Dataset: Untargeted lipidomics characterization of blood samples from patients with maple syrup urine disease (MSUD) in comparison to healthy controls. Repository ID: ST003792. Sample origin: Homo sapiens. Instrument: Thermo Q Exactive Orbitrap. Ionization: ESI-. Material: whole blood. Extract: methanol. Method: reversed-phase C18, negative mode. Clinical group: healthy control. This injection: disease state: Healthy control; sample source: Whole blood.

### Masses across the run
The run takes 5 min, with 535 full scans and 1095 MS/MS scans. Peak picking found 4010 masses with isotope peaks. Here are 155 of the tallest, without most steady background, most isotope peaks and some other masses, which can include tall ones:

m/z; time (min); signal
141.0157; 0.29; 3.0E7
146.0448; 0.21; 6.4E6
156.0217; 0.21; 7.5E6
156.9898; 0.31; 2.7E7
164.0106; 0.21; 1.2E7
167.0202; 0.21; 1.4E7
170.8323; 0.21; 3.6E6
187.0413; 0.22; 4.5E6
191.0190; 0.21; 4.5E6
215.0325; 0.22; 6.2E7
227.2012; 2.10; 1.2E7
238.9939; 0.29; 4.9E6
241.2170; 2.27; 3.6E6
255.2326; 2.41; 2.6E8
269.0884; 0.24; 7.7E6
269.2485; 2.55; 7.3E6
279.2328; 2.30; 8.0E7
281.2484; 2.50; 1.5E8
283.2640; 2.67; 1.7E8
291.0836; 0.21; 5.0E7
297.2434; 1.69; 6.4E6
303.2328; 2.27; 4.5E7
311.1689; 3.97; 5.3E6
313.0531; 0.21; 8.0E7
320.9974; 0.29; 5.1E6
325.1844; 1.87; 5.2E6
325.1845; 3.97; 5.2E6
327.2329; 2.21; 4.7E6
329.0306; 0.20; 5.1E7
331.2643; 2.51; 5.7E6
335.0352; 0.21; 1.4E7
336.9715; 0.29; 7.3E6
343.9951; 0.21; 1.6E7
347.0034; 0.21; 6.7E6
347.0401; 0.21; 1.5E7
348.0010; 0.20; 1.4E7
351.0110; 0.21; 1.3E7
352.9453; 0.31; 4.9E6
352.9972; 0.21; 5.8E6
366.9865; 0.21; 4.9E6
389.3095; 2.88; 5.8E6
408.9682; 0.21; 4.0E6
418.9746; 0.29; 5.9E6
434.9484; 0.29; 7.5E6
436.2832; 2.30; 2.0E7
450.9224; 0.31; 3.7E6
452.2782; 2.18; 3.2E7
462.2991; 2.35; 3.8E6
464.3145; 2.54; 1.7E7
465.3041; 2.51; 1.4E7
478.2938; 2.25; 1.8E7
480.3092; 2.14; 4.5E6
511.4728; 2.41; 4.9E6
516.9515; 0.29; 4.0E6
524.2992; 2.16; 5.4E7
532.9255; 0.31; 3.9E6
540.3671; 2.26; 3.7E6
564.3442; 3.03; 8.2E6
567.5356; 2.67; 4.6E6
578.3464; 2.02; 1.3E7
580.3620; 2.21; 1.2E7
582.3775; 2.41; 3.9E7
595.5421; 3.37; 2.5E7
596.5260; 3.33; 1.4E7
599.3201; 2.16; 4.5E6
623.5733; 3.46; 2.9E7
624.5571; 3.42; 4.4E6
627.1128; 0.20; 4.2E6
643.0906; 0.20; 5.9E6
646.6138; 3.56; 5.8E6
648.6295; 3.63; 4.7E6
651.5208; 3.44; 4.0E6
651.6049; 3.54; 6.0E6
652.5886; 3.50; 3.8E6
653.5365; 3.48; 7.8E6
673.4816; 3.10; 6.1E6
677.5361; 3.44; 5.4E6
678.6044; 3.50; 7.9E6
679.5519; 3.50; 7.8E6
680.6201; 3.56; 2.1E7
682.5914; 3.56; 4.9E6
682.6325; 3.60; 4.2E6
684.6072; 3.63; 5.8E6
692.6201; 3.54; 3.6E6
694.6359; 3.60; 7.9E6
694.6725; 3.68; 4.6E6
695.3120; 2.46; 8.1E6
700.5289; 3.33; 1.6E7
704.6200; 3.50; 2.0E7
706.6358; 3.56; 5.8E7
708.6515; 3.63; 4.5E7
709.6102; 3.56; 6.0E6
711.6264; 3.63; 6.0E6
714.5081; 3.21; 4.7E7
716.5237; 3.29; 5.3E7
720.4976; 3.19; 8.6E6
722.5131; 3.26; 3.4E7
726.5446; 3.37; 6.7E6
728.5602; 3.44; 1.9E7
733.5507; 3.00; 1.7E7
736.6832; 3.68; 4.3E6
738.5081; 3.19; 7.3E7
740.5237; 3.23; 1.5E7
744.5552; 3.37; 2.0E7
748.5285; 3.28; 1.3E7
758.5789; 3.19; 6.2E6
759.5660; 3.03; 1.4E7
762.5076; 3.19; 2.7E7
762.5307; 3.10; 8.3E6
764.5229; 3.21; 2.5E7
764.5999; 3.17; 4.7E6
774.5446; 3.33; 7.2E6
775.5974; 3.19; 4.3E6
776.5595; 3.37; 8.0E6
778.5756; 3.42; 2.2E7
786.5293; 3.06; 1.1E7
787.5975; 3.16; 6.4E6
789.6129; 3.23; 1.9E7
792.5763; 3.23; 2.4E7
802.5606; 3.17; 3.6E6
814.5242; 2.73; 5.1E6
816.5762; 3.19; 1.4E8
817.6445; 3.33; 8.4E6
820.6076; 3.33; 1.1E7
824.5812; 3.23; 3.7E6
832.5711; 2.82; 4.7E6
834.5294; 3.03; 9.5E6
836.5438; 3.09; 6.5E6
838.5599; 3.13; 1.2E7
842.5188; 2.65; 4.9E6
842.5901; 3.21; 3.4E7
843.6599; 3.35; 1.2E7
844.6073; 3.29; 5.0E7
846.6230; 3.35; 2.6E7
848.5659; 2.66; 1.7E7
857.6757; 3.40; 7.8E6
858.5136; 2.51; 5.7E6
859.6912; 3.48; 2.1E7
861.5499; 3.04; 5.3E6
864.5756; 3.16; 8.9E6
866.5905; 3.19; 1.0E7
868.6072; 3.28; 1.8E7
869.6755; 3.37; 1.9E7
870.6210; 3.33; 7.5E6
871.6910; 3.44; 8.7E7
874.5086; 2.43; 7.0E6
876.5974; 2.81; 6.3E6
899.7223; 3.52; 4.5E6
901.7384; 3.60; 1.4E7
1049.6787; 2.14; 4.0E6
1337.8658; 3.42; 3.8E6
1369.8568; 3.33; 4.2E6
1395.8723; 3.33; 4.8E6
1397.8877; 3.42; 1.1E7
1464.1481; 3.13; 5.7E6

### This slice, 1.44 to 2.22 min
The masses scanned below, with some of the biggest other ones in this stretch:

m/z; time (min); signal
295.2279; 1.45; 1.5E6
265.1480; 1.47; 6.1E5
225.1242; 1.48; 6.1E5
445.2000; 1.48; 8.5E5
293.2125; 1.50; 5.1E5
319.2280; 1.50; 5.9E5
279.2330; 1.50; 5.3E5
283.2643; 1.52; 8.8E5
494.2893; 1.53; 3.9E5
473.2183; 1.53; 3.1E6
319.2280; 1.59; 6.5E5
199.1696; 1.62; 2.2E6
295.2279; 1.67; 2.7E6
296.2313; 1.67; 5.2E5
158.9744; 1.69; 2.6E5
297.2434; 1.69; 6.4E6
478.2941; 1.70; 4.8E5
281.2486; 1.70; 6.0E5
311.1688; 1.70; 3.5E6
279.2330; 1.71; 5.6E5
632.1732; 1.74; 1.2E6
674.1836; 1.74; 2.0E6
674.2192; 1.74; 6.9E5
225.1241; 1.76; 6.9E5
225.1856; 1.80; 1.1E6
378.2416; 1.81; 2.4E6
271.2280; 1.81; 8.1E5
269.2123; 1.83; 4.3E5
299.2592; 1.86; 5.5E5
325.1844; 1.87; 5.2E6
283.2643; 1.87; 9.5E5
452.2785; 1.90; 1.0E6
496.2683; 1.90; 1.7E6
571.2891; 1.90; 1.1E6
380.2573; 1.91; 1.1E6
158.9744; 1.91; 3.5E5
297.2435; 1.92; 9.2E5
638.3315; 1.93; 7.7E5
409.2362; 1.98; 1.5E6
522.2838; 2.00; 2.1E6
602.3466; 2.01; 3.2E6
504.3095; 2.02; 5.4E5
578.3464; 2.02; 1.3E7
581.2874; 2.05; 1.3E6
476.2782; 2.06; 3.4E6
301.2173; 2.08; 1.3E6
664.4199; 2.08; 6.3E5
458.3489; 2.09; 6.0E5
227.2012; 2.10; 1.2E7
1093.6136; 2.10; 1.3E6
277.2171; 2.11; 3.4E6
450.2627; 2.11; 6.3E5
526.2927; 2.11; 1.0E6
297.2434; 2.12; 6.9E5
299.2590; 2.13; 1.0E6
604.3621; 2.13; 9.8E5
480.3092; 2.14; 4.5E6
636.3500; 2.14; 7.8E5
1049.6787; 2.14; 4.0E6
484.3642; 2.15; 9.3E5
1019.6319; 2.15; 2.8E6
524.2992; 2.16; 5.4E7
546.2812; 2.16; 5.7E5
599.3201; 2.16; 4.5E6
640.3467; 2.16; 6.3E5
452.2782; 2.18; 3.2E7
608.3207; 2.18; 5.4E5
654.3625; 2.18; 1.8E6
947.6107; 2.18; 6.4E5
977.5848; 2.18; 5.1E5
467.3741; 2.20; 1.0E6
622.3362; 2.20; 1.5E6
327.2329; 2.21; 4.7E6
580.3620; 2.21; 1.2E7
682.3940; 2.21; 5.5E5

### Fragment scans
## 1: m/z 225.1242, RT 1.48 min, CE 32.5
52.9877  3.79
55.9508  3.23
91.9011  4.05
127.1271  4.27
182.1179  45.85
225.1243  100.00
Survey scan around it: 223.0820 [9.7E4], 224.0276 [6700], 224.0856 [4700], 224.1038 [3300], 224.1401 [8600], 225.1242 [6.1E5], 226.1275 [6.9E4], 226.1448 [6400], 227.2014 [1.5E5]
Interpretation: Ion formula probably C11H17N2O3-. (p = 0.52).
Annotated peaks: 225.1243: C11H17N2O3- (precursor) | 182.1179: C10H16NO2-
Chance of each structure for C11H18N2O3 [M-H]-: 32% pentobarbital, CCCC(C)C1(CC)C(=O)NC(=O)NC1=O | 68% other

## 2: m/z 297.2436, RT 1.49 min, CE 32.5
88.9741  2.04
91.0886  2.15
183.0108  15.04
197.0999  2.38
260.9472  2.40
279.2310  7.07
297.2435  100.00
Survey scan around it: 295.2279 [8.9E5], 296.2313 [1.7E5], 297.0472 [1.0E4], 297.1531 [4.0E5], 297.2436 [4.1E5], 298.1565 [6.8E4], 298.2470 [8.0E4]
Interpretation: The ion is C18H33O3-. The spectrum may be mixed.

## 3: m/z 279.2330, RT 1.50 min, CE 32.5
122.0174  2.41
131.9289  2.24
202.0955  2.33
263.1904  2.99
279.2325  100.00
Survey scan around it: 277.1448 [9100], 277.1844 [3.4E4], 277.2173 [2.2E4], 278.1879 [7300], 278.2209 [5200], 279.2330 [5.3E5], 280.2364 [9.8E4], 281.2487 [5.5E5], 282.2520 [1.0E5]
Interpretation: Ion formula probably C18H31O2-.

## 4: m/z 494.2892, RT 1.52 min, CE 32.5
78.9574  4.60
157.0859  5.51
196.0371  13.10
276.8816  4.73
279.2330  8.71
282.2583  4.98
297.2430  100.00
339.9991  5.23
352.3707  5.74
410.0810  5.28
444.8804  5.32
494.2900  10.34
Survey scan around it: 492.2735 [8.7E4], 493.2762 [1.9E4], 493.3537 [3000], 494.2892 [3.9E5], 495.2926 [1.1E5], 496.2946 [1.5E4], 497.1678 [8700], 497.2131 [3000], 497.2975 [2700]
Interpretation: Formula candidates: C23H45NO8P-, score 0.45.

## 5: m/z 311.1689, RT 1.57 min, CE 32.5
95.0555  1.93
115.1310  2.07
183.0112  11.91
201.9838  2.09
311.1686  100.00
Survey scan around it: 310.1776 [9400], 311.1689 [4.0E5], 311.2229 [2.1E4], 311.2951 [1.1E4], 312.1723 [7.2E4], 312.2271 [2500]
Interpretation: [M-H]- of C17H28O3S; a weak lead is C11-LAS, CCCCCCC(CCCC)c1ccc(S(=O)(=O)O)cc1 or something close to it. (p = 0.64).
Annotated peaks: 311.1686: C17H27O3S- (precursor) | 183.0112: C8H7O3S-
Chance of each structure for C17H28O3S [M-H]-: 35% C11-LAS, CCCCCCC(CCCC)c1ccc(S(=O)(=O)O)cc1 | 6% 4-undecan-3-ylbenzenesulfonic acid, CCCCCCCCC(CC)c1ccc(S(=O)(=O)O)cc1 | 59% other

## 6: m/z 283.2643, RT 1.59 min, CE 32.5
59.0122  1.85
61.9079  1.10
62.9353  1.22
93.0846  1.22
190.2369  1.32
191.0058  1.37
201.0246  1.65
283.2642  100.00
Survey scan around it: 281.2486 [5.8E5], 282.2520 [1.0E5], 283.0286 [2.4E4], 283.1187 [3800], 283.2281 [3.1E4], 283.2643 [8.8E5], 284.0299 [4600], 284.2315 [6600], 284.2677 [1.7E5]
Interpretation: Likely formula C18H36O2 ([M-H]-, ion C18H35O2-).

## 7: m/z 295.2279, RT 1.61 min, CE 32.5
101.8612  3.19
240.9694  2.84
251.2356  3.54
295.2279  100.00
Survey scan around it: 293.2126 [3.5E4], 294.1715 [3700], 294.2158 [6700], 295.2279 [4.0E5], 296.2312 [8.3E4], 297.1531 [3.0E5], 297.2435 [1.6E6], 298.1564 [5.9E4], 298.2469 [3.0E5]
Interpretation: Likely formula C18H32O3 ([M-H]-, ion C18H31O3-).

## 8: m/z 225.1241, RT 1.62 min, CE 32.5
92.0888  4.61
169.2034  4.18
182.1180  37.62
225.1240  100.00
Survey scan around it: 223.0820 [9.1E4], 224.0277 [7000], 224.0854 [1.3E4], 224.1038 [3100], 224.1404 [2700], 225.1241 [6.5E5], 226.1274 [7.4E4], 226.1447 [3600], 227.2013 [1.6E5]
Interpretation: Ion formula probably C11H17N2O3-. (p = 0.51).
Annotated peaks: 225.1240: C11H17N2O3- (precursor) | 182.1180: C10H16NO2-
Chance of each structure for C11H18N2O3 [M-H]-: 27% pentobarbital, CCCC(C)C1(CC)C(=O)NC(=O)NC1=O | 73% other

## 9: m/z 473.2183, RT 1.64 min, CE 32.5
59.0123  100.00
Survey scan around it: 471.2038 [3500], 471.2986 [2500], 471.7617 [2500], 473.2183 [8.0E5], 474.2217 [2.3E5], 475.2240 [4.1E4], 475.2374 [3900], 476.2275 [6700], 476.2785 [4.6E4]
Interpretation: Ion formula probably C26H33O8-. Much of the strong signal is not assigned to this ion.

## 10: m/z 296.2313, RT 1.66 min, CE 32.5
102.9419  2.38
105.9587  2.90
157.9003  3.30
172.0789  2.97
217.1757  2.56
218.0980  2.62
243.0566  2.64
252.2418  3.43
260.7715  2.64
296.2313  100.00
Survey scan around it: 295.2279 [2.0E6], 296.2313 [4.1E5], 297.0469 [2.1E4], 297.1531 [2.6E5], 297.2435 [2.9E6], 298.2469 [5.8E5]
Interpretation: The ion is C18H31O3-. The selected precursor is its M+1 isotope peak.

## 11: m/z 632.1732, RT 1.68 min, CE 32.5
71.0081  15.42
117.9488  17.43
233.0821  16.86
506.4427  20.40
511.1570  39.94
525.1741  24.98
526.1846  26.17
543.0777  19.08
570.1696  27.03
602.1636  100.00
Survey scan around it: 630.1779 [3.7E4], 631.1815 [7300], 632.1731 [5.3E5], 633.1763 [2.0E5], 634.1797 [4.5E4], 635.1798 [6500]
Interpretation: Formula candidates: C26H35NO15P-, score 0.14.

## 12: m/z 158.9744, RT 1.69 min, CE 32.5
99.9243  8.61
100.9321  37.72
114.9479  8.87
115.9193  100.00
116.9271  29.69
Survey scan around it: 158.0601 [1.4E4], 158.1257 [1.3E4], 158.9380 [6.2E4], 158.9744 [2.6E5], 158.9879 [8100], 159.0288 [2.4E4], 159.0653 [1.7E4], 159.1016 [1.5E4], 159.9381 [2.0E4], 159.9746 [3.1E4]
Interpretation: Likely inorganic or metal-containing ion. (p = 0.80)

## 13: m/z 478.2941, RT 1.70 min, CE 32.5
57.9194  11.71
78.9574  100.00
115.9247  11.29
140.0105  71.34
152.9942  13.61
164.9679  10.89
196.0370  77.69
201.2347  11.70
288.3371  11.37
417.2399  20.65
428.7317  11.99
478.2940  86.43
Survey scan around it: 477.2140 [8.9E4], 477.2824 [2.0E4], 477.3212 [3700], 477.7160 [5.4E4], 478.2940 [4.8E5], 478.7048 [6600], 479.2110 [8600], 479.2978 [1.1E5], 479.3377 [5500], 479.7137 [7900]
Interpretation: Ion formula probably C23H45NO7P-.

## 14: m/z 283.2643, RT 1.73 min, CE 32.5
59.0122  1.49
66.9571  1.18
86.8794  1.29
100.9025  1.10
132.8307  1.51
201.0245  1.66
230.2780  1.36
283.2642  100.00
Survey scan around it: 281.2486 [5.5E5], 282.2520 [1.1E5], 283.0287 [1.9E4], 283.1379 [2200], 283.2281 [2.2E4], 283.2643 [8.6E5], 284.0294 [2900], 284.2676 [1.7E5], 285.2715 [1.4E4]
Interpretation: Likely formula C18H36O2 ([M-H]-, ion C18H35O2-).

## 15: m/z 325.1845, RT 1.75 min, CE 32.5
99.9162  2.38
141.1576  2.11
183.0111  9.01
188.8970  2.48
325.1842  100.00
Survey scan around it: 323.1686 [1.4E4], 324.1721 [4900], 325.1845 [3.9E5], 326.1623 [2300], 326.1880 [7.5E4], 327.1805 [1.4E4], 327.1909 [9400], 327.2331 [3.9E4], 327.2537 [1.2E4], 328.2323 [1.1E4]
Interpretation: Likely formula C18H30O3S ([M-H]-, ion C18H29O3S-). (p = 0.77). Likely class: Benzene and substituted derivatives.
Annotated peaks: 325.1842: C18H29O3S- (precursor) | 183.0111: C8H7O3S-

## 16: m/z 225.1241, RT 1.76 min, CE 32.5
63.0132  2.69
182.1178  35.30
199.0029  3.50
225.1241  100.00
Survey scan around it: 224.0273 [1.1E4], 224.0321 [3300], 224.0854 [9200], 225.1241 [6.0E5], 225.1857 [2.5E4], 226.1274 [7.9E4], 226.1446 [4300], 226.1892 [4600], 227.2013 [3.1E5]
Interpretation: Ion formula probably C11H17N2O3-. (p = 0.51).
Annotated peaks: 225.1241: C11H17N2O3- (precursor) | 182.1178: C10H16NO2-
Chance of each structure for C11H18N2O3 [M-H]-: 32% pentobarbital, CCCC(C)C1(CC)C(=O)NC(=O)NC1=O | 68% other

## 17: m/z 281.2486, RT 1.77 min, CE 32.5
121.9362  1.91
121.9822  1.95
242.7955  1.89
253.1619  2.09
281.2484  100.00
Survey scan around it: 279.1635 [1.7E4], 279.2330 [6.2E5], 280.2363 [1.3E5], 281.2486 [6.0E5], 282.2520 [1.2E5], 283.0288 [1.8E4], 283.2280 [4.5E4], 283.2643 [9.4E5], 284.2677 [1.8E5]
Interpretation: Likely formula C18H34O2 ([M-H]-, ion C18H33O2-).

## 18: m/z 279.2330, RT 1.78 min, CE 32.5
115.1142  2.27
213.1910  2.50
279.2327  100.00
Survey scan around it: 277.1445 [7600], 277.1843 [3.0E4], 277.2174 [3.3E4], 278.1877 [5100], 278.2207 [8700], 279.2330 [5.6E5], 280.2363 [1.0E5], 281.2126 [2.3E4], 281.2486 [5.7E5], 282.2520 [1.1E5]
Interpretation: Ion formula probably C18H31O2-. A better scan would help confirm this.

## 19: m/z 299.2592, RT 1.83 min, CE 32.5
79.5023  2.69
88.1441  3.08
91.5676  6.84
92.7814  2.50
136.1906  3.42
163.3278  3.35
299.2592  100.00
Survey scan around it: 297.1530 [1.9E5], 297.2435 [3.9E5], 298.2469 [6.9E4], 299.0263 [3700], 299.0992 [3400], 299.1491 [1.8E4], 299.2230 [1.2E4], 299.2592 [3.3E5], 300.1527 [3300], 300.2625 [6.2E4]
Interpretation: Ion formula probably C18H35O3-. A better scan would help confirm this.

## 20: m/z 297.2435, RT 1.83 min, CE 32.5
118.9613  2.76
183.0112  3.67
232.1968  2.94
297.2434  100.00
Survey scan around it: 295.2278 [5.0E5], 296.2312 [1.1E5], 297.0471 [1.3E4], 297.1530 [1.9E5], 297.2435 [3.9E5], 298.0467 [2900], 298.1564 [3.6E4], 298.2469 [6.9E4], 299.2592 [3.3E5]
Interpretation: The ion is C18H33O3-.

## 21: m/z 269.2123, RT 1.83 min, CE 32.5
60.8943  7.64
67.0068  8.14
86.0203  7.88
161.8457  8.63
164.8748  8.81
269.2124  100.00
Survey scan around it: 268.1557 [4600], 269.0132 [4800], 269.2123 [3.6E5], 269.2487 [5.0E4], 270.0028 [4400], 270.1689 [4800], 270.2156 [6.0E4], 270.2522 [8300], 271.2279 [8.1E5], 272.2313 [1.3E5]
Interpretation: Ion formula probably C16H29O3-.

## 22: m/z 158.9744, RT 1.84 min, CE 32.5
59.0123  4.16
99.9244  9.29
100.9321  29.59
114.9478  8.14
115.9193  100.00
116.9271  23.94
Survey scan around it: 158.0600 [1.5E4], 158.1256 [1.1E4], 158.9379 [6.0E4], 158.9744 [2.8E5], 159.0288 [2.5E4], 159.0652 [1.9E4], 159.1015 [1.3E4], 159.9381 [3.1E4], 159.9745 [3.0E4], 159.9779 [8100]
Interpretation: Likely inorganic or metal-containing ion. (p = 0.80)

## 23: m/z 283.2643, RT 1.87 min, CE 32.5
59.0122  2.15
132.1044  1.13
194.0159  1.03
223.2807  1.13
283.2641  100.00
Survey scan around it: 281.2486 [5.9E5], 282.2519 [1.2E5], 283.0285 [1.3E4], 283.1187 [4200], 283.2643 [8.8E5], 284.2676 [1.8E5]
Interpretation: Likely formula C18H36O2 ([M-H]-, ion C18H35O2-).

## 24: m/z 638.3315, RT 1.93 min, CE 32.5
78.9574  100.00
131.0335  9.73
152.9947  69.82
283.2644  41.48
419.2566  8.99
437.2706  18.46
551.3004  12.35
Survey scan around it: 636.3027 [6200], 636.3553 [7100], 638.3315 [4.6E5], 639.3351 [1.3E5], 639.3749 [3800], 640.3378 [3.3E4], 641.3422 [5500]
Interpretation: The ion is C29H53NO12P-.

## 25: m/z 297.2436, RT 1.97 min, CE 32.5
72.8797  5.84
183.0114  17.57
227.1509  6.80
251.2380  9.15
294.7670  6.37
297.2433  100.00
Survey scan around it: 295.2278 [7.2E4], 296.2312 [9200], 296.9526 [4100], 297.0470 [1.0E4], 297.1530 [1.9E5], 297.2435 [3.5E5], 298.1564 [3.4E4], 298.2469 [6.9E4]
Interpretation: The ion is C18H33O3-. May be an in-source fragment.

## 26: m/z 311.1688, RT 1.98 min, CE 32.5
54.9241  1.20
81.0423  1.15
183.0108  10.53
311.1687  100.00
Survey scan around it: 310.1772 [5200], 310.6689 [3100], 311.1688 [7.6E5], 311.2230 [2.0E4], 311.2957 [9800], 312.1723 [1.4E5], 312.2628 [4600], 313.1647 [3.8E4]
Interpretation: Likely C11-LAS, CCCCCCC(CCCC)c1ccc(S(=O)(=O)O)cc1 or a close isomer (C17H28O3S, [M-H]-). (p = 0.74). Likely class: Benzene and substituted derivatives.
Annotated peaks: 311.1687: C17H27O3S- (precursor) | 183.0108: C8H7O3S-
Chance of each structure for C17H28O3S [M-H]-: 24% C11-LAS, CCCCCCC(CCCC)c1ccc(S(=O)(=O)O)cc1 | 14% 4-undecan-3-ylbenzenesulfonic acid, CCCCCCCCC(CC)c1ccc(S(=O)(=O)O)cc1 | 4% 4-undecylbenzenesulfonic acid, CCCCCCCCCCCc1ccc(S(=O)(=O)O)cc1 | 58% other

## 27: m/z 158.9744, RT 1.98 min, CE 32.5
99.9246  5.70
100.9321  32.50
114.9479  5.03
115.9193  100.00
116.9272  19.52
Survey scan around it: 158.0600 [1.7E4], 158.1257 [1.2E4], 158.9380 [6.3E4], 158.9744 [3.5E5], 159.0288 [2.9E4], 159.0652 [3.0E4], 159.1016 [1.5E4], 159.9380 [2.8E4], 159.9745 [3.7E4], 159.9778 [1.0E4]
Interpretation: Likely inorganic or metal-containing ion. (p = 0.80)

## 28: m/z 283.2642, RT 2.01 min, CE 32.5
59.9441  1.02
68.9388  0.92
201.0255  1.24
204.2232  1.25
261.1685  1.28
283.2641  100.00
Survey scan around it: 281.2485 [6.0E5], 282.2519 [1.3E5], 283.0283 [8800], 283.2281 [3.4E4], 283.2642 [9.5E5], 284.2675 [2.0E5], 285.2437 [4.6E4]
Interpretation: Ion formula probably C18H35O2-.

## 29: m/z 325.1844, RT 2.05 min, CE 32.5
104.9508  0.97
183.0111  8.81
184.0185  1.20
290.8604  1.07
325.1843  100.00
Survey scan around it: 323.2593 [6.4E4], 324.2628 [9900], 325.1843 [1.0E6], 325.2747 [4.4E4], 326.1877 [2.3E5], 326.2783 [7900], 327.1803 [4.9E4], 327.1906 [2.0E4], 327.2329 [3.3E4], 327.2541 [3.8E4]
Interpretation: [M-H]- of C18H30O3S; a weak lead is Dodecylbenzenesulfonic acid, CCCCCCCCCCCCc1ccc(S(=O)(=O)O)cc1 or something close to it. (p = 0.58). Likely class: Benzene and substituted derivatives.
Annotated peaks: 325.1843: C18H29O3S- (precursor) | 184.0185: C8H8O3S-• | 183.0111: C8H7O3S-
Chance of each structure for C18H30O3S [M-H]-: 44% Dodecylbenzenesulfonic acid, CCCCCCCCCCCCc1ccc(S(=O)(=O)O)cc1 | 11% 4-dodecan-3-ylbenzenesulfonic acid, CCCCCCCCCC(CC)c1ccc(S(=O)(=O)O)cc1 | 3% 2-dodecylbenzenesulfonic acid, CCCCCCCCCCCCc1ccccc1S(=O)(=O)O | 42% other

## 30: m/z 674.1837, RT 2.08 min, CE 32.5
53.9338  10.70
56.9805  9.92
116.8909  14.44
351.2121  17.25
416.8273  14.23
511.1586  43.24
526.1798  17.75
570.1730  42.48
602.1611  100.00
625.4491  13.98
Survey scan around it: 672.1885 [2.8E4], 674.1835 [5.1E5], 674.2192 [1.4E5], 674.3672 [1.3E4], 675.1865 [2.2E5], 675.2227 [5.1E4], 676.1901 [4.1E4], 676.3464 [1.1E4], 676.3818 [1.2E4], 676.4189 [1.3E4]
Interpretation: Formula candidates: C30H32N3O15-, score 0.56. The first would be C30H33N3O15 as [M-H]-. Under C30H32N3O15-: fragments: 602.1611 C27H28N3O13-, 511.1586 C27H27O10-.

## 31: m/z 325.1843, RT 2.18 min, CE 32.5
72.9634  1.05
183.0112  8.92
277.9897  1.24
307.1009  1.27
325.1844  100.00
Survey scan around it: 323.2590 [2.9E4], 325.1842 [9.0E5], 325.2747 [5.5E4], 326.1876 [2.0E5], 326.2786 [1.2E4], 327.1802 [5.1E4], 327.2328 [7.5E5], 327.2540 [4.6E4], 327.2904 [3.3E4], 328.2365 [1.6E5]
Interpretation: Likely formula C18H30O3S ([M-H]-, ion C18H29O3S-). (p = 0.78). Likely class: Benzene and substituted derivatives.
Annotated peaks: 325.1844: C18H29O3S- (precursor) | 183.0112: C8H7O3S-

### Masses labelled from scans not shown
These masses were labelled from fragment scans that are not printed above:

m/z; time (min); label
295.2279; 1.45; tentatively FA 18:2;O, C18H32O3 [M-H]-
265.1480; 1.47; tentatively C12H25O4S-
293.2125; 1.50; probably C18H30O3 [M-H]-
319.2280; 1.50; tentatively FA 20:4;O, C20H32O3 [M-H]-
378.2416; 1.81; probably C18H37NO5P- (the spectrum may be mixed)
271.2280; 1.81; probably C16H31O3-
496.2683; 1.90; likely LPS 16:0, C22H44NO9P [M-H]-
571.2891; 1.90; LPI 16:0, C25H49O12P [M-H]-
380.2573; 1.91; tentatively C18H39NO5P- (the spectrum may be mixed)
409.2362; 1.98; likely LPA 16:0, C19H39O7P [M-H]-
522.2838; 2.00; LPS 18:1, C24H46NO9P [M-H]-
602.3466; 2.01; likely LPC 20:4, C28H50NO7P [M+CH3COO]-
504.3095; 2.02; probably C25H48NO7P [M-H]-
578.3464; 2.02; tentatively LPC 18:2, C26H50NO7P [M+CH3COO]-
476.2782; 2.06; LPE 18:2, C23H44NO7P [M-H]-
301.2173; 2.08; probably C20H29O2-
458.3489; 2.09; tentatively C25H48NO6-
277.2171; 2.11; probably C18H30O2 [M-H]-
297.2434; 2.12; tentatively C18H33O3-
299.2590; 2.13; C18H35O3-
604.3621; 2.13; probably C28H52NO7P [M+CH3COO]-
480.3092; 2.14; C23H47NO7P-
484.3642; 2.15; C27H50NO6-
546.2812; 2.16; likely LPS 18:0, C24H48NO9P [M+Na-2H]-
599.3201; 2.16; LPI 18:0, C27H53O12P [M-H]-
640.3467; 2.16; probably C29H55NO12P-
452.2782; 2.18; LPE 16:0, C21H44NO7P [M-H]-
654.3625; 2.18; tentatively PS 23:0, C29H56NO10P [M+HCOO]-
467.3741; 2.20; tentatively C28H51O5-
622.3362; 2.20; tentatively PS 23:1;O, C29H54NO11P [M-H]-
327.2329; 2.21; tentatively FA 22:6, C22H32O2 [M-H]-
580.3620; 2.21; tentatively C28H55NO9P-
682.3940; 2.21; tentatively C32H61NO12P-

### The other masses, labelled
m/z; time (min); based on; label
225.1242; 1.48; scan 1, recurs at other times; tentatively C11H17N2O3- (perhaps background, or a peak's tail)
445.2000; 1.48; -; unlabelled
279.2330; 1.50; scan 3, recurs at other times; tentatively C18H31O2- (perhaps background, or a peak's tail)
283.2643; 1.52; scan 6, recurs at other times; probably C18H36O2 [M-H]- (perhaps background, or a peak's tail)
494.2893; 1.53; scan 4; unlabelled
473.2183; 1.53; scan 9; tentatively C26H33O8- (the spectrum may be mixed)
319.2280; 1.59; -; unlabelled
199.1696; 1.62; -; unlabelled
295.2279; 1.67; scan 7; probably C18H32O3 [M-H]-
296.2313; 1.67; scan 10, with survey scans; probably an isotope peak of 295.2279
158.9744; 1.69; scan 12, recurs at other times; probably an inorganic or metal-containing ion (perhaps background, or a peak's tail)
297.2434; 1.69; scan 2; probably C18H33O3- (the spectrum may be mixed)
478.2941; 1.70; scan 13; tentatively C23H45NO7P-
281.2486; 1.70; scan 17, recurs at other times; probably C18H34O2 [M-H]- (perhaps background, or a peak's tail)
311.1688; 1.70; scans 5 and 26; likely C11-LAS or an isomer, C17H28O3S [M-H]-, usually a lab contaminant
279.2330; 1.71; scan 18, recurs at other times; tentatively C18H31O2- (perhaps background, or a peak's tail)
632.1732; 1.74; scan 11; unlabelled
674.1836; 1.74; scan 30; unlabelled
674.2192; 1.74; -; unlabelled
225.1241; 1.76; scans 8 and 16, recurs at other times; tentatively C11H17N2O3- (perhaps background, or a peak's tail)
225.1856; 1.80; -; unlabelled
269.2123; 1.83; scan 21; tentatively C16H29O3-
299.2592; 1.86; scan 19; tentatively C18H35O3-
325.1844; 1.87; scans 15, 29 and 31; tentatively Dodecylbenzenesulfonic acid or an isomer, C18H30O3S [M-H]-, usually a lab contaminant
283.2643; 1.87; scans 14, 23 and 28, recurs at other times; probably C18H36O2 [M-H]- (perhaps background, or a peak's tail)
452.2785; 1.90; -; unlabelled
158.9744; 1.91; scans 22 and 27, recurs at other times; probably an inorganic or metal-containing ion (perhaps background, or a peak's tail)
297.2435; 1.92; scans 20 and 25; probably C18H33O3-
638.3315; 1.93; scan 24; probably C29H53NO12P-
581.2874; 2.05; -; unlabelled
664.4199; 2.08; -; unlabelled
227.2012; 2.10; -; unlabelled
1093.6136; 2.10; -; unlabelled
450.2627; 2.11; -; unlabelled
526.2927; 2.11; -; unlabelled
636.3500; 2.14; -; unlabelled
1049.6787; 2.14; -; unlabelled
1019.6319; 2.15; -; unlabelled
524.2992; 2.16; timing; probably [M-H]- of the molecule that gives 546.2812 (likely LPS 18:0)
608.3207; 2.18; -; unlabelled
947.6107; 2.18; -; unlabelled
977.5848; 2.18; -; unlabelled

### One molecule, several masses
- At 2.16 min, 2 masses probably come from one molecule, likely LPS 18:0 (C24H48NO9P): 546.2812 [M+Na-2H]- and 524.2992 [M-H]-.